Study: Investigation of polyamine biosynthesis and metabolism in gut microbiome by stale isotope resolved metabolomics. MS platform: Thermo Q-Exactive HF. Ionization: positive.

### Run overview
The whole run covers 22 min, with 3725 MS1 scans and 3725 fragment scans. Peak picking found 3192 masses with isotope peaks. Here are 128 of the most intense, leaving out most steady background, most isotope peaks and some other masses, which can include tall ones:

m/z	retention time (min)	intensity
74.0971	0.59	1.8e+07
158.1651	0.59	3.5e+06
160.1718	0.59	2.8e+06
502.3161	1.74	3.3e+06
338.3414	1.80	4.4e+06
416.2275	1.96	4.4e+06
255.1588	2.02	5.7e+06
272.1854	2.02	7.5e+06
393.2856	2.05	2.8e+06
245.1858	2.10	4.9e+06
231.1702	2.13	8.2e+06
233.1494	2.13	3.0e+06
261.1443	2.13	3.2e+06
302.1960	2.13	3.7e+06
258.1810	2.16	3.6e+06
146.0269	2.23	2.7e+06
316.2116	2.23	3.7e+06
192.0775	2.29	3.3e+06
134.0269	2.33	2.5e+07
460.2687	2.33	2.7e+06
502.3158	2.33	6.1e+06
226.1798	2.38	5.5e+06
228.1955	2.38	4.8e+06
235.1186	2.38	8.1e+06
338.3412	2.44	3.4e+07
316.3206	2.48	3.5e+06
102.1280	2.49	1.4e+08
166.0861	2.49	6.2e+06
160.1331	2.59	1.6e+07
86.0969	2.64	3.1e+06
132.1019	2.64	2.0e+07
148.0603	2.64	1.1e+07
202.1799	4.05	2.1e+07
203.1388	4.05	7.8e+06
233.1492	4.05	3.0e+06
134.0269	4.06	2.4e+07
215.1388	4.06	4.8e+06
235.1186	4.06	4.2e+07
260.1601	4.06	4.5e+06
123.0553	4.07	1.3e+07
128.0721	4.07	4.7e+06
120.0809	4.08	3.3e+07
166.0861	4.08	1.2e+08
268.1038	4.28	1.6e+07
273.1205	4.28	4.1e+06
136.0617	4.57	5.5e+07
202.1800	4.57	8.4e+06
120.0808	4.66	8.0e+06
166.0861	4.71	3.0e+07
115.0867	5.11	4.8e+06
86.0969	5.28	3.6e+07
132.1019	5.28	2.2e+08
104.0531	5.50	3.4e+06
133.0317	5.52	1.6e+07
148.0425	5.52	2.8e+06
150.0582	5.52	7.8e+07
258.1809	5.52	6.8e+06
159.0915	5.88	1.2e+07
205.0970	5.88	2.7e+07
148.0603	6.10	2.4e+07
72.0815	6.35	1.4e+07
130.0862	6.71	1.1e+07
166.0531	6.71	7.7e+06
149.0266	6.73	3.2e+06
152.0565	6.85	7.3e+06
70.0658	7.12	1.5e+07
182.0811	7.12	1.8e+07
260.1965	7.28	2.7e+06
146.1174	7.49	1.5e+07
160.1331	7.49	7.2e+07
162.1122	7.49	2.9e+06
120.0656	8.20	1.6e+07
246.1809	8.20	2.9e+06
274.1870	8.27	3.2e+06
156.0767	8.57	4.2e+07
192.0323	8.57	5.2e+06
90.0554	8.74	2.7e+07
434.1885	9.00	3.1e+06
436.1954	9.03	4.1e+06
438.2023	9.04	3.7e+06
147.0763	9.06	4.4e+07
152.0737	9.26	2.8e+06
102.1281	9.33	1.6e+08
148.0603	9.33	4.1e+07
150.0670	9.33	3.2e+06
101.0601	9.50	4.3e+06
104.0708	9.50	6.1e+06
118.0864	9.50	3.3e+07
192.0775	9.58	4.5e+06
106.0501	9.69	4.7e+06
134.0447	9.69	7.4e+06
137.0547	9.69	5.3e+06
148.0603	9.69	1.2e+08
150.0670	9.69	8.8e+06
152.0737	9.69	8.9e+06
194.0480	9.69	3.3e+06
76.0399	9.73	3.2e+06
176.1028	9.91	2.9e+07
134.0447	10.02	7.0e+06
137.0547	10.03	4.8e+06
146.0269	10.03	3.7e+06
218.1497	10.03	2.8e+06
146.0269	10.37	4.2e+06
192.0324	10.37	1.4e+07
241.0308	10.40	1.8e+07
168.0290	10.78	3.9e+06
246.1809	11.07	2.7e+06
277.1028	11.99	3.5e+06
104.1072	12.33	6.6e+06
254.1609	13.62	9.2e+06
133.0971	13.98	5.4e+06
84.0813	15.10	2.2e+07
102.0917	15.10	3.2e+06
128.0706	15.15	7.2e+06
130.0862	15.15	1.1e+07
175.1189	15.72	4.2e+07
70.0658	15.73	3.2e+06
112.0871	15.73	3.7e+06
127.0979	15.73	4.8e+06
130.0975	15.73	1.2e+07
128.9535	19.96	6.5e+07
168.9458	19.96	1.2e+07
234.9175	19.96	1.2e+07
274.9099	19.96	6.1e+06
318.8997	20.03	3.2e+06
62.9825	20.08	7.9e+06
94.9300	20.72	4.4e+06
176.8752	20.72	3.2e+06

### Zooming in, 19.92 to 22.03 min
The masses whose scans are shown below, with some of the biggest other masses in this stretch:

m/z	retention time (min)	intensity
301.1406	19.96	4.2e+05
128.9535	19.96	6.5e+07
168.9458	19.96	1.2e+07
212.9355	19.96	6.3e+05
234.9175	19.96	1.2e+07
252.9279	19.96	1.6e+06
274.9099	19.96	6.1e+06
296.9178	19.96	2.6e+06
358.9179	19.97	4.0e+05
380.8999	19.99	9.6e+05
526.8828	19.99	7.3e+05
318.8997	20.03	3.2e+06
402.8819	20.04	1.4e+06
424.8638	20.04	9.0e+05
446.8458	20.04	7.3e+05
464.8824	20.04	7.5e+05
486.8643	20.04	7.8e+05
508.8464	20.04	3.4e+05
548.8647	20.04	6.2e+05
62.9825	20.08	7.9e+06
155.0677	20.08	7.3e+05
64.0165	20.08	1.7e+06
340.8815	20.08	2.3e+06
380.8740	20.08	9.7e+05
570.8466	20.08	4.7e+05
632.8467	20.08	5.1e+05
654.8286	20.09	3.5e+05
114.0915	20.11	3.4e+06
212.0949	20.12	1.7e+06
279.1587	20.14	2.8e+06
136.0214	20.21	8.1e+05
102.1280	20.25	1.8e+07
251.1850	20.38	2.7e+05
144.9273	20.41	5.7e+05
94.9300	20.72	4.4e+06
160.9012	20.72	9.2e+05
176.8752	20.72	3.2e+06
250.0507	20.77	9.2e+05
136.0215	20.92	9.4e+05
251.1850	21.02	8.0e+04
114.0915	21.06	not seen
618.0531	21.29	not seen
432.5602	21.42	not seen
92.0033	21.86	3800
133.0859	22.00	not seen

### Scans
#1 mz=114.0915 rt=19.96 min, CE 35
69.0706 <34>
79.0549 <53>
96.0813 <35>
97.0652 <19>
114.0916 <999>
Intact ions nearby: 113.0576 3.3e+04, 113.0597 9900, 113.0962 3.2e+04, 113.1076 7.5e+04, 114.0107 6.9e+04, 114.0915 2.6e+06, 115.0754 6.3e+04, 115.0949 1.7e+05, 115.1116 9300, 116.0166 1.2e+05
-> Likely Caprolactam, OC1=NCCCCC1 (C6H11NO, [M+H]+).
Ranked candidates for C6H11NO [M+H]+: 0.72 Caprolactam, OC1=NCCCCC1 | 0.28 none of these
Peaks: 114.0916 C6H12NO+ precursor | 97.0652 C6H9O+ (loss of NH3) | 96.0813 C6H10N+ (loss of H2O) | 79.0549 C6H7+ (loss of H2O + NH3) | 69.0706 C5H9+ (loss of CH3NO)

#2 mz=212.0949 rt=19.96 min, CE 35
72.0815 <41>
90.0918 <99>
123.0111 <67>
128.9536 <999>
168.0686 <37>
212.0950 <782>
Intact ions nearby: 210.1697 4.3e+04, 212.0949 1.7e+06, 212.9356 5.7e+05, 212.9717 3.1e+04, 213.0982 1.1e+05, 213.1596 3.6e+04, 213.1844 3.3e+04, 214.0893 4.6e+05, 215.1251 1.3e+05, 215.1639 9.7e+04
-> Composition C7H18NO4S+; not identified further. Much of the strong signal is not assigned to this ion.

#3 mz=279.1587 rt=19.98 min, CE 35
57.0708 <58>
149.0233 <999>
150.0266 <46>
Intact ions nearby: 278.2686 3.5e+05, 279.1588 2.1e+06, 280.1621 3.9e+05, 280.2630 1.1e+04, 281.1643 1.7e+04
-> [M+H]+ of C16H22O4; a weak lead is Dibutyl phthalate, CCCCOC(=O)c1ccccc1C(=O)OCCCC or something close to it.
Peaks: 149.0233 C8H5O3+ | 57.0708 C4H9+

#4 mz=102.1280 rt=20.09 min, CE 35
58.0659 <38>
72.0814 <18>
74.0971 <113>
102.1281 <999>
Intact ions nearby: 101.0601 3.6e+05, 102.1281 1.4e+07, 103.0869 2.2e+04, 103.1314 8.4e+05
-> Likely Triethylamine, CCN(CC)CC (C6H15N, [M+H]+).
Ranked candidates for C6H15N [M+H]+: 0.77 Triethylamine, CCN(CC)CC | 0.23 none of these
Peaks: 102.1281 C6H16N+ precursor | 74.0971 C4H12N+ (loss of C2H4) | 72.0814 C4H10N+ (loss of C2H6) | 58.0659 C3H8N+ (loss of C3H8)

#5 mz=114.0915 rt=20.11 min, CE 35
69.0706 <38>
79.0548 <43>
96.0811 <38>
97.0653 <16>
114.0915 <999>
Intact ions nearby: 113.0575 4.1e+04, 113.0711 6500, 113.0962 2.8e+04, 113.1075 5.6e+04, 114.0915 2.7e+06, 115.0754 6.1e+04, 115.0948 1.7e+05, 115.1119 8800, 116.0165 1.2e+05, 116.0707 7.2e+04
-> Likely Caprolactam, OC1=NCCCCC1 (C6H11NO, [M+H]+).
Ranked candidates for C6H11NO [M+H]+: 0.72 Caprolactam, OC1=NCCCCC1 | 0.28 none of these
Peaks: 114.0915 C6H12NO+ precursor | 97.0653 C6H9O+ (loss of NH3) | 96.0811 C6H10N+ (loss of H2O) | 79.0548 C6H7+ (loss of H2O + NH3) | 69.0706 C5H9+ (loss of CH3NO)

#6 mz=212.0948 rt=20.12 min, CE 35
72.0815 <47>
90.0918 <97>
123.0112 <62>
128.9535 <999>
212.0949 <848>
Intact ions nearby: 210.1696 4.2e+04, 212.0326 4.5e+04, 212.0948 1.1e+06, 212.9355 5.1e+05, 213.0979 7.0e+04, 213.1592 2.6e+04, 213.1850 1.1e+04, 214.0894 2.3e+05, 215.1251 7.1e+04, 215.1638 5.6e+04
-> Composition C7H18NO4S+; not identified further. Much of the strong signal is not assigned to this ion.

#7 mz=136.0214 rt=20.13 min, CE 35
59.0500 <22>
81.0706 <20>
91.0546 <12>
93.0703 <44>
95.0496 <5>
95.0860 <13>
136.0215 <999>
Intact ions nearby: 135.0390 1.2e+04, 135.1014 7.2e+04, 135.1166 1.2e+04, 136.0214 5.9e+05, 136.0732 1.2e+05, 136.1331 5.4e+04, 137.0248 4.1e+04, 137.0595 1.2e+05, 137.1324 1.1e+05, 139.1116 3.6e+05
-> No confident match or formula.

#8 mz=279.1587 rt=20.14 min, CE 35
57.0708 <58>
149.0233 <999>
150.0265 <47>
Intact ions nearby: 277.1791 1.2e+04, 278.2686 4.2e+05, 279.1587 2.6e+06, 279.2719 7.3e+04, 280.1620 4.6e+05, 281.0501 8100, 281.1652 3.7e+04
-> [M+H]+ of C16H22O4; a weak lead is Dibutyl phthalate, CCCCOC(=O)c1ccccc1C(=O)OCCCC or something close to it. Likely class: Benzene and substituted derivatives.
Peaks: 149.0233 C8H5O3+ | 57.0708 C4H9+

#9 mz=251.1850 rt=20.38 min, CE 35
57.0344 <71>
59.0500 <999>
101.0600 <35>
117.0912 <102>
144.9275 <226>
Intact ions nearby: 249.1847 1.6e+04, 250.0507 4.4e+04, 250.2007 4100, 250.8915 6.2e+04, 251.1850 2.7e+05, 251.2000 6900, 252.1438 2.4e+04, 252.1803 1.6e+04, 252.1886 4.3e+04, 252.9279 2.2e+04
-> [M+H]+ of C12H26O5; a weak lead is Tetrapropylene glycol, CC(O)COC(C)COC(C)COC(C)CO or something close to it. Likely class: Organooxygen compounds.
Ranked candidates for C12H26O5 [M+H]+: 0.32 Tetrapropylene glycol, CC(O)COC(C)COC(C)COC(C)CO | 0.07 CC(O)COCC(C)OC(C)COCC(C)O | 0.06 1-[2-[2-(2-hydroxypropoxy)propoxy]propoxy]propan-2-ol, CC(O)COCC(C)OCC(C)OCC(C)O | 0.04 3-[3-[3-(3-hydroxypropoxy)propoxy]propoxy]propan-1-ol, OCCCOCCCOCCCOCCCO | 0.51 none of these
Peaks: 117.0912 C6H13O2+ | 59.0500 C3H7O+ | 57.0344 C3H5O+

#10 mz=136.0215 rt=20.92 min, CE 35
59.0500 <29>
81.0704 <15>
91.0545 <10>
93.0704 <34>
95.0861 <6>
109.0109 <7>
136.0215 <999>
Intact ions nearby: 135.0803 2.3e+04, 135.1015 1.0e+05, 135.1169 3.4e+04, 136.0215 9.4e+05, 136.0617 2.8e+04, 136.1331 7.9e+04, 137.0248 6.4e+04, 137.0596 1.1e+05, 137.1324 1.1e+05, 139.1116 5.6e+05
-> Ion formula probably C7H6NS+. This spectrum alone may not be enough to confirm it.

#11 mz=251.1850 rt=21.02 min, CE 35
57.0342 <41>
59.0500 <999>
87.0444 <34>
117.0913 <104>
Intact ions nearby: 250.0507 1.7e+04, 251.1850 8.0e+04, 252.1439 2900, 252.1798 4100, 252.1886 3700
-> [M+H]+ of C12H26O5; a weak lead is Tetrapropylene glycol, CC(O)COC(C)COC(C)COC(C)CO or something close to it. Likely class: Organooxygen compounds.
Ranked candidates for C12H26O5 [M+H]+: 0.32 Tetrapropylene glycol, CC(O)COC(C)COC(C)COC(C)CO | 0.07 CC(O)COCC(C)OC(C)COCC(C)O | 0.06 1-[2-[2-(2-hydroxypropoxy)propoxy]propoxy]propan-2-ol, CC(O)COCC(C)OCC(C)OCC(C)O | 0.04 3-[3-[3-(3-hydroxypropoxy)propoxy]propoxy]propan-1-ol, OCCCOCCCOCCCOCCCO | 0.51 none of these
Peaks: 117.0913 C6H13O2+ | 59.0500 C3H7O+ | 57.0342 C3H5O+

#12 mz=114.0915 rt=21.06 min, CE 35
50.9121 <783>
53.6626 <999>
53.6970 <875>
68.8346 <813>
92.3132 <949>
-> Ion formula probably C6H12NO+. This scan alone may not settle the call. Much of the strong signal is not assigned to this ion.

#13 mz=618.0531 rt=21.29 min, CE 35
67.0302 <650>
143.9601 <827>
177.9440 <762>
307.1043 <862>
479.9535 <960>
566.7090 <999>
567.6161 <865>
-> Reads as inorganic or metal-containing ion.

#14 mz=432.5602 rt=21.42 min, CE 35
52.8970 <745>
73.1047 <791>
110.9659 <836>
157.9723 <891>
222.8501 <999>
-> Reads as inorganic or metal-containing ion.

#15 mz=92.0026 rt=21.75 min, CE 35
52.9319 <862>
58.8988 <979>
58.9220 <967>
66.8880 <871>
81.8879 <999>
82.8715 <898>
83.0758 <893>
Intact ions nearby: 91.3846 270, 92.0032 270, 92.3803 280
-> Reads as inorganic or metal-containing ion. The spectrum may be mixed.

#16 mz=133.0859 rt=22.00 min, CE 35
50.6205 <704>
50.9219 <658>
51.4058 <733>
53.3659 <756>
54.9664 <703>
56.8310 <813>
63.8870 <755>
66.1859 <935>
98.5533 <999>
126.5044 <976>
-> Ion C6H13O3+, likely [M+H]+ of C6H12O3; structure open. Much of the strong signal is not assigned to this ion.

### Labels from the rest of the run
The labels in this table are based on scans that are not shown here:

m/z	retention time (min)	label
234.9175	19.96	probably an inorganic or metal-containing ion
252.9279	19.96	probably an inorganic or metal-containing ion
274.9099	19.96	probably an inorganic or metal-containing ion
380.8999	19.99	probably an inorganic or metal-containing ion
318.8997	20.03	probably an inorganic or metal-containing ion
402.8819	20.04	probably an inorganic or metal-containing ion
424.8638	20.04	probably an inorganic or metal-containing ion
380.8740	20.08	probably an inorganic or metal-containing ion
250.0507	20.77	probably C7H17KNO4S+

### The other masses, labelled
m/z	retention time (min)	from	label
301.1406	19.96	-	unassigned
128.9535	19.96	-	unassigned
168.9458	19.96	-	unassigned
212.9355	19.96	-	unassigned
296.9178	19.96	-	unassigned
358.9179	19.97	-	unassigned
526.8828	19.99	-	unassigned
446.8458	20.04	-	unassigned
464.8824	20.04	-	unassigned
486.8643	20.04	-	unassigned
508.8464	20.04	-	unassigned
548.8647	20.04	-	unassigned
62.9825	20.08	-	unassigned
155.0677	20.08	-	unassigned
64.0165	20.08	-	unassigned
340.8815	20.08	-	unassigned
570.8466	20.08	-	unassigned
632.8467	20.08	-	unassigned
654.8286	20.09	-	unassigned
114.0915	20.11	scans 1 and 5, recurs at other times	likely Caprolactam, C6H11NO [M+H]+, usually a lab contaminant (perhaps background, or a peak's tail)
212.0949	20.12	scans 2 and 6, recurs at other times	probably C7H18NO4S+ (the spectrum may be mixed) (perhaps background, or a peak's tail)
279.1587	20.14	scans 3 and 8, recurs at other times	tentatively Dibutyl phthalate or an isomer, C16H22O4 [M+H]+, usually a lab contaminant (perhaps background, or a peak's tail)
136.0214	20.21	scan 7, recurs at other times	unassigned (perhaps background, or a peak's tail)
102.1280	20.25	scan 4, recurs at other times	likely Triethylamine, C6H15N [M+H]+, usually a lab contaminant (perhaps background, or a peak's tail)
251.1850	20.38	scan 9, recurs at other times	tentatively Tetrapropylene glycol or an isomer, C12H26O5 [M+H]+, usually a lab contaminant (perhaps background, or a peak's tail)
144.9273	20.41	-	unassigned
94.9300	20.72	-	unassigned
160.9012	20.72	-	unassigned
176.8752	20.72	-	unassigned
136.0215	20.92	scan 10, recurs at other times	tentatively C7H6NS+ (perhaps background, or a peak's tail)
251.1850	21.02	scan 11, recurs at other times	tentatively Tetrapropylene glycol or an isomer, C12H26O5 [M+H]+, usually a lab contaminant (perhaps background, or a peak's tail)
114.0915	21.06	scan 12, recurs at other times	tentatively C6H12NO+ (the spectrum may be mixed) (not in the survey scan, so doubtful) (perhaps background, or a peak's tail)
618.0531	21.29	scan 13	probably an inorganic or metal-containing ion (not in the survey scan, so doubtful)
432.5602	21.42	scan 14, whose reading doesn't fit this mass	unassigned
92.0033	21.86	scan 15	probably an inorganic or metal-containing ion
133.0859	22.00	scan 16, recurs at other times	probably C6H12O3 [M+H]+ (the spectrum may be mixed) (not in the survey scan, so doubtful) (perhaps background, or a peak's tail)